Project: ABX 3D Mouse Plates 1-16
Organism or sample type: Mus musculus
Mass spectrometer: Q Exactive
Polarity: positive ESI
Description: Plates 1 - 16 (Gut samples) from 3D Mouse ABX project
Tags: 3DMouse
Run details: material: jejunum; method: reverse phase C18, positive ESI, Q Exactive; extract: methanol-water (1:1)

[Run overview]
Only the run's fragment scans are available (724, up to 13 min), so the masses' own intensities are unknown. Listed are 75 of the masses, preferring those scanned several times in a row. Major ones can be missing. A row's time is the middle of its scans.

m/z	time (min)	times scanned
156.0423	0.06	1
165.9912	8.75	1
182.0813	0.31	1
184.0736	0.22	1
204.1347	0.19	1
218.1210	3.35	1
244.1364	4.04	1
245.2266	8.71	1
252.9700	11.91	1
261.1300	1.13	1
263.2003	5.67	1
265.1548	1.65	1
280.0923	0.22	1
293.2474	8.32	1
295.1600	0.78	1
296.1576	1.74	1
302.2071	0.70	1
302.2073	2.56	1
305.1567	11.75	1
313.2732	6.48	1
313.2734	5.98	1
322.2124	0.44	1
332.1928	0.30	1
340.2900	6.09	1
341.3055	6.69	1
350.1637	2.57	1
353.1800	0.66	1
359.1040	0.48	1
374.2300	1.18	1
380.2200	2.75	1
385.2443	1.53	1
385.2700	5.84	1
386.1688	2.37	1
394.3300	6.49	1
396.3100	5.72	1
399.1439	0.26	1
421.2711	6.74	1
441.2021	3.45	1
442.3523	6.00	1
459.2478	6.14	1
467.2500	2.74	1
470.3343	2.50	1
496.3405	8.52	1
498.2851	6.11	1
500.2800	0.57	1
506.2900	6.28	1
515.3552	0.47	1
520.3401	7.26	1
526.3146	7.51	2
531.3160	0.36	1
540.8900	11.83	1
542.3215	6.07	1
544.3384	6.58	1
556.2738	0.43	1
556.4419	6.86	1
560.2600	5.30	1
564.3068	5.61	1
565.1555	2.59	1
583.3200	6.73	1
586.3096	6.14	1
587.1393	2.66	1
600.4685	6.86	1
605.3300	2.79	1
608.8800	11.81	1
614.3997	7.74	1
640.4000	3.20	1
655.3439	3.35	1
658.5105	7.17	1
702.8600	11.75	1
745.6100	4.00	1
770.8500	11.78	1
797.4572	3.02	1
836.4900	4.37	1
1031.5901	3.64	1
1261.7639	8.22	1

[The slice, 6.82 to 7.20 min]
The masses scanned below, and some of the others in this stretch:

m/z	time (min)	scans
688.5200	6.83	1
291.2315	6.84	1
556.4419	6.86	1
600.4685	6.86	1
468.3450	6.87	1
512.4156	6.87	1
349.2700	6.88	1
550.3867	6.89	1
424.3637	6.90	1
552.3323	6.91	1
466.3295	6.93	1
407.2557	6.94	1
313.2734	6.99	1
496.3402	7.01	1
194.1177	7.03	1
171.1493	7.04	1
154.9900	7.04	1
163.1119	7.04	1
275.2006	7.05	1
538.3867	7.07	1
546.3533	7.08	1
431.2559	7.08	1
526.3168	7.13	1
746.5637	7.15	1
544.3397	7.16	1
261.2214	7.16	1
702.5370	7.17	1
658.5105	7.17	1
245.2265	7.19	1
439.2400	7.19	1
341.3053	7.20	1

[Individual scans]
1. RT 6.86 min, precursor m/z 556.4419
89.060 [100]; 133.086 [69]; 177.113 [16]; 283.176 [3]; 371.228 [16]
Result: [M+NH4]+ of C28H58O9; probably Octaethylene glycol monododecyl ether, CCCCCCCCCCCCOCCOCCOCCOCCOCCOCCOCCOCCO or a near isomer. Estimated probability 0.75. Class: Organooxygen compounds.
Peak formulas, by exact mass: 89.060 = C4H9O2+ | 133.086 = C6H13O3+ | 177.113 = C8H17O4+ | 371.228 = C16H35O9+

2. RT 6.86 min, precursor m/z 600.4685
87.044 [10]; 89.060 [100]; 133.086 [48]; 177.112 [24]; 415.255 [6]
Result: [M+NH4]+ of C30H62O10; probably Polidocanol, CCCCCCCCCCCCOCCOCCOCCOCCOCCOCCOCCOCCOCCO or a near isomer. Estimated probability 0.86. Class: Organooxygen compounds.
Peak formulas, by exact mass: 87.044 = C4H7O2+ | 89.060 = C4H9O2+ | 133.086 = C6H13O3+ | 177.112 = C8H17O4+ | 415.255 = C18H39O10+

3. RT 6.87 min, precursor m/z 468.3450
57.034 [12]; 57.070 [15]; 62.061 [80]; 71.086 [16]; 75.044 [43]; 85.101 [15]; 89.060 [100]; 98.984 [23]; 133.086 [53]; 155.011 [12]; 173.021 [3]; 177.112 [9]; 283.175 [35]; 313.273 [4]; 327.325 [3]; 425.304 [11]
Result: A weak lead: LPE O-18:0, C23H50NO6P, [M+H]+. Estimated probability 0.58.
Peak formulas, by exact mass: 57.034 = C3H5O+ | 57.070 = C4H9+ | 62.061 = C2H8NO+ | 71.086 = C5H11+ | 75.044 = C3H7O2+ | 85.101 = C6H13+ | 98.984 = H4O4P+ | 155.011 = C3H8O5P+ | 425.304 = C21H46O6P+ loss of C2H5N

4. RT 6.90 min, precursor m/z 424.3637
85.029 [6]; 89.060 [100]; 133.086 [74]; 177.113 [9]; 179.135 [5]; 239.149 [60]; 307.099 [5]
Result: [M+NH4]+ of C22H46O6; probably Laureth-5, CCCCCCCCCCCCOCCOCCOCCOCCOCCO or a near isomer. Estimated probability 0.77. Class: Organooxygen compounds.
Candidates for C22H46O6 [M+NH4]+, with the chance of each: Laureth-5, CCCCCCCCCCCCOCCOCCOCCOCCOCCO 0.48 | CCCCCCCCCCC(C)OCCOCCOCCOCCOCCO 0.17 | CCCCCCCCCC(CC)OCCOCCOCCOCCOCCO 0.09 | CCCCCCCC(CCCC)OCCOCCOCCOCCOCCO 0.04 | not listed 0.22
Peak formulas, by exact mass: 85.029 = C4H5O2+ | 239.149 = C10H23O6+

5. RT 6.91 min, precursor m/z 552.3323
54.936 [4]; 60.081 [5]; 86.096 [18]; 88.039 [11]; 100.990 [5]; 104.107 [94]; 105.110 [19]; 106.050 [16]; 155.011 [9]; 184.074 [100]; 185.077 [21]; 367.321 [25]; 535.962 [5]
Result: A weak lead: LPS 20:1, C26H50NO9P, [M+H]+. Estimated probability 0.59.
Peak formulas, by exact mass: 60.081 = C3H10N+ | 86.096 = C5H12N+ | 88.039 = C3H6NO2+ | 104.107 = C5H14NO+ | 106.050 = C3H8NO3+ | 155.011 = C3H8O5P+ | 184.074 = C5H15NO4P+ | 367.321 = C23H43O3+

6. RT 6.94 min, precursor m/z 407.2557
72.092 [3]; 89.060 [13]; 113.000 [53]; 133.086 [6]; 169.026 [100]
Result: Ion C20H40O6P+, likely [M+H]+ of C20H39O6P; structure open. A better scan would help confirm this. Estimated probability 0.76.
Candidates, with the chance of each: CCCCCCCCCCCCCCCC(=O)OCC1COP(=O)(OC)O1 as [M+H]+ (in silico) 0.11 | CCCCCCCCCCCCCCCC(=O)OCC(O)COP(=O)(O)OC as [M+H-H2O]+ 0.06 | not listed 0.83
Peak formulas, by exact mass: 89.060 = C4H9O2+ | 113.000 = CH6O4P+ | 133.086 = C6H13O3+ | 169.026 = C4H10O5P+

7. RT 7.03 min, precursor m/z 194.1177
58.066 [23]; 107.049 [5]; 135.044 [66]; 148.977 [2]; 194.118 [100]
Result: Tentatively (4-carboxyphenyl)methyl-trimethylazanium, C[N+](C)(C)Cc1ccc(C(=O)O)cc1 (C11H16NO2, [M]+). Estimated probability 0.58.
Candidates for C11H16NO2 [M]+, with the chance of each: (4-carboxyphenyl)methyl-trimethylazanium, C[N+](C)(C)Cc1ccc(C(=O)O)cc1 0.58 | (3-carboxyphenyl)methyl-trimethylazanium, C[N+](C)(C)Cc1cccc(C(=O)O)c1 0.06 | not listed 0.36
Peak formulas, by exact mass: 58.066 = C3H8N+ | 107.049 = C7H7O+ loss of C4H9NO | 135.044 = C8H7O2+ loss of C3H9N | 194.118 = C11H16NO2+ (precursor)

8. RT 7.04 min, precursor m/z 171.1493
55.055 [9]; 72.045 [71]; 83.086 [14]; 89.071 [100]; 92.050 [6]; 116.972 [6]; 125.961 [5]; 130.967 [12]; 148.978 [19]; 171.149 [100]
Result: Tentatively 3-Cyclohexyl-1,1-dimethylurea, CN(C)C(=O)NC1CCCCC1 (C9H18N2O, [M+H]+). Estimated probability 0.58.
Candidates for C9H18N2O [M+H]+, with the chance of each: 3-Cyclohexyl-1,1-dimethylurea, CN(C)C(=O)NC1CCCCC1 0.58 | not listed 0.42
Peak formulas, by exact mass: 55.055 = C4H7+ | 72.045 = C3H6NO+ loss of C6H13N | 83.086 = C6H11+ loss of C3H8N2O | 89.071 = C3H9N2O+ loss of C6H10 | 92.050 = C6H6N+ | 171.149 = C9H19N2O+ (precursor)

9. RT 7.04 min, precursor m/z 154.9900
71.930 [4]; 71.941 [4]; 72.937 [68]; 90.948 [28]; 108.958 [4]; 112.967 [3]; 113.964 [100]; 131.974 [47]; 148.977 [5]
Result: Likely inorganic or metal-containing ion. Estimated probability 0.80.

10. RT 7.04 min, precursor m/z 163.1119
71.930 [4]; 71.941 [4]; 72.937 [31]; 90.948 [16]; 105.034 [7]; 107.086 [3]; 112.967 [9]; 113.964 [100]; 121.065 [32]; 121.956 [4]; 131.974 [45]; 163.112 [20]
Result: Best ion formula, uncertain: C11H15O+. Much of the strong signal is not assigned to this ion.

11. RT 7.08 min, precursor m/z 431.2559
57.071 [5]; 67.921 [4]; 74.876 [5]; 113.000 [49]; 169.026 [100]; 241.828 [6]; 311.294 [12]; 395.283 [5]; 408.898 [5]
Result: Best ion formula, uncertain: C22H40O6P+. This ion alone may not settle the call. Estimated probability 0.77.
Peak formulas, by exact mass: 57.071 = C4H9+ | 113.000 = CH6O4P+ | 169.026 = C4H10O5P+ | 311.294 = C20H39O2+

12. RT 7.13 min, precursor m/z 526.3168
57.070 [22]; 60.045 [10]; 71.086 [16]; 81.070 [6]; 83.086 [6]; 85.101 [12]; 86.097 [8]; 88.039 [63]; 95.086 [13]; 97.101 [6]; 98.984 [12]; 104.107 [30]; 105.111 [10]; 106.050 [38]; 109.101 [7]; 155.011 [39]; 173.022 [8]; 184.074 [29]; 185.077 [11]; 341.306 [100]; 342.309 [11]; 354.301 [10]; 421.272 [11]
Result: A weak lead: LPS 18:0, C24H48NO9P, [M+H]+. Estimated probability 0.92.
Peak formulas, by exact mass: 57.070 = C4H9+ | 60.045 = C2H6NO+ | 71.086 = C5H11+ | 81.070 = C6H9+ | 83.086 = C6H11+ | 85.101 = C6H13+ | 86.097 = C5H12N+ | 88.039 = C3H6NO2+ | 95.086 = C7H11+ | 97.101 = C7H13+ | 98.984 = H4O4P+ | 104.107 = C5H14NO+ | 106.050 = C3H8NO3+ | 109.101 = C8H13+ | 155.011 = C3H8O5P+ | 173.022 = C3H10O6P+ | 184.074 = C5H15NO4P+ | 341.306 = C21H41O3+ | 354.301 = C21H40NO3+ | 421.272 = C21H42O6P+

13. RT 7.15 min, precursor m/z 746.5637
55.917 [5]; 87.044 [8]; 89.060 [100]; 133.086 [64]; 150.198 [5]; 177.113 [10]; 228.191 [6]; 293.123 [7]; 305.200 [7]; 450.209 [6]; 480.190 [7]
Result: Ion C37H80NO13+, likely [M+NH4]+ of C37H76O13; structure open. Estimated probability 0.87. Class: Organooxygen compounds.
Candidates for C37H76O13 [M+NH4]+, with the chance of each: CCCCCCCCCCCCCOCCOCCOCCOCCOCCOCCOCCOCCOCCOCCOCCOCCO 0.46 | CC(C)CCCCCCCCCCOCCOCCOCCOCCOCCOCCOCCOCCOCCOCCOCCOCCO 0.04 | not listed 0.50
Peak formulas, by exact mass: 87.044 = C4H7O2+ | 89.060 = C4H9O2+ | 133.086 = C6H13O3+ | 177.113 = C8H17O4+ | 293.123 = C12H21O8+

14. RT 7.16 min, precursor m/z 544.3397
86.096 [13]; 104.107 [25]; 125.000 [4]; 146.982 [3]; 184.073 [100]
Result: A weak lead: LPC 20:4, C28H50NO7P, [M+H]+. Estimated probability 0.61.
Peak formulas, by exact mass: 86.096 = C5H12N+ | 104.107 = C5H14NO+ | 184.073 = C5H15NO4P+

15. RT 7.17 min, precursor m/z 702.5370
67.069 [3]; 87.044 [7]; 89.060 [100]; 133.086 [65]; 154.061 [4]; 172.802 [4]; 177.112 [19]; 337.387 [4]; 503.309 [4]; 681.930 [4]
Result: Best ion formula, uncertain: C35H76NO12+. Estimated probability 0.58.
Candidates for C35H72O12 [M+NH4]+, with the chance of each: CCCCCCCCCCCCCOCCOCCOCCOCCOCCOCCOCCOCCOCCOCCOCCO 0.41 | not listed 0.59
Peak formulas, by exact mass: 87.044 = C4H7O2+ | 89.060 = C4H9O2+ | 133.086 = C6H13O3+ | 177.112 = C8H17O4+ | 503.309 = C22H47O12+

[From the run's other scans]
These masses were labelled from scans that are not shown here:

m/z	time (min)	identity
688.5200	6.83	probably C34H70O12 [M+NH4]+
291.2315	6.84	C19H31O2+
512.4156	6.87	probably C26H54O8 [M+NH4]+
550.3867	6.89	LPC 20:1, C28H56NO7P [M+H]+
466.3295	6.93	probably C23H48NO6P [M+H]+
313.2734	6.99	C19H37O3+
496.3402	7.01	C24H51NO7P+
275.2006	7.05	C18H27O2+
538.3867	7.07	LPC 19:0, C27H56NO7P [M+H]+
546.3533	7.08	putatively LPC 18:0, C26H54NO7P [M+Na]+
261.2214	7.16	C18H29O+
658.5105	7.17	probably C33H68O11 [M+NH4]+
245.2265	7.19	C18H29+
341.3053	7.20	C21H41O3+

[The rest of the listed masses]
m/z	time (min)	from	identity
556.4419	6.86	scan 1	likely Octaethylene glycol monododecyl ether or an isomer, C28H58O9 [M+NH4]+, usually a lab contaminant
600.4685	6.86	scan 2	likely Polidocanol or an isomer, C30H62O10 [M+NH4]+, usually a lab contaminant
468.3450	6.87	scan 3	tentatively LPE O-18:0, C23H50NO6P [M+H]+
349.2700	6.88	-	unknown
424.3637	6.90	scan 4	likely Laureth-5 or an isomer, C22H46O6 [M+NH4]+, usually a lab contaminant
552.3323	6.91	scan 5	tentatively LPS 20:1, C26H50NO9P [M+H]+
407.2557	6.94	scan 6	probably C20H39O6P [M+H]+
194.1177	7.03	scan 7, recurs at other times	tentatively (4-carboxyphenyl)methyl-trimethylazanium, C11H16NO2 [M]+, usually a lab contaminant (perhaps background, or a peak's tail)
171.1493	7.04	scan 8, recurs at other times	tentatively 3-Cyclohexyl-1,1-dimethylurea, C9H18N2O [M+H]+ (perhaps background, or a peak's tail)
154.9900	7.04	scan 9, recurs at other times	probably an inorganic or metal-containing ion (perhaps background, or a peak's tail)
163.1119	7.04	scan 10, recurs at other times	tentatively C11H15O+ (the spectrum may be mixed) (perhaps background, or a peak's tail)
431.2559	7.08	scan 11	tentatively C22H40O6P+
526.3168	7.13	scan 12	tentatively LPS 18:0, C24H48NO9P [M+H]+
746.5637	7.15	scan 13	probably C37H76O13 [M+NH4]+
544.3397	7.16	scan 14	tentatively LPC 20:4, C28H50NO7P [M+H]+
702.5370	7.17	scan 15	tentatively C35H76NO12+
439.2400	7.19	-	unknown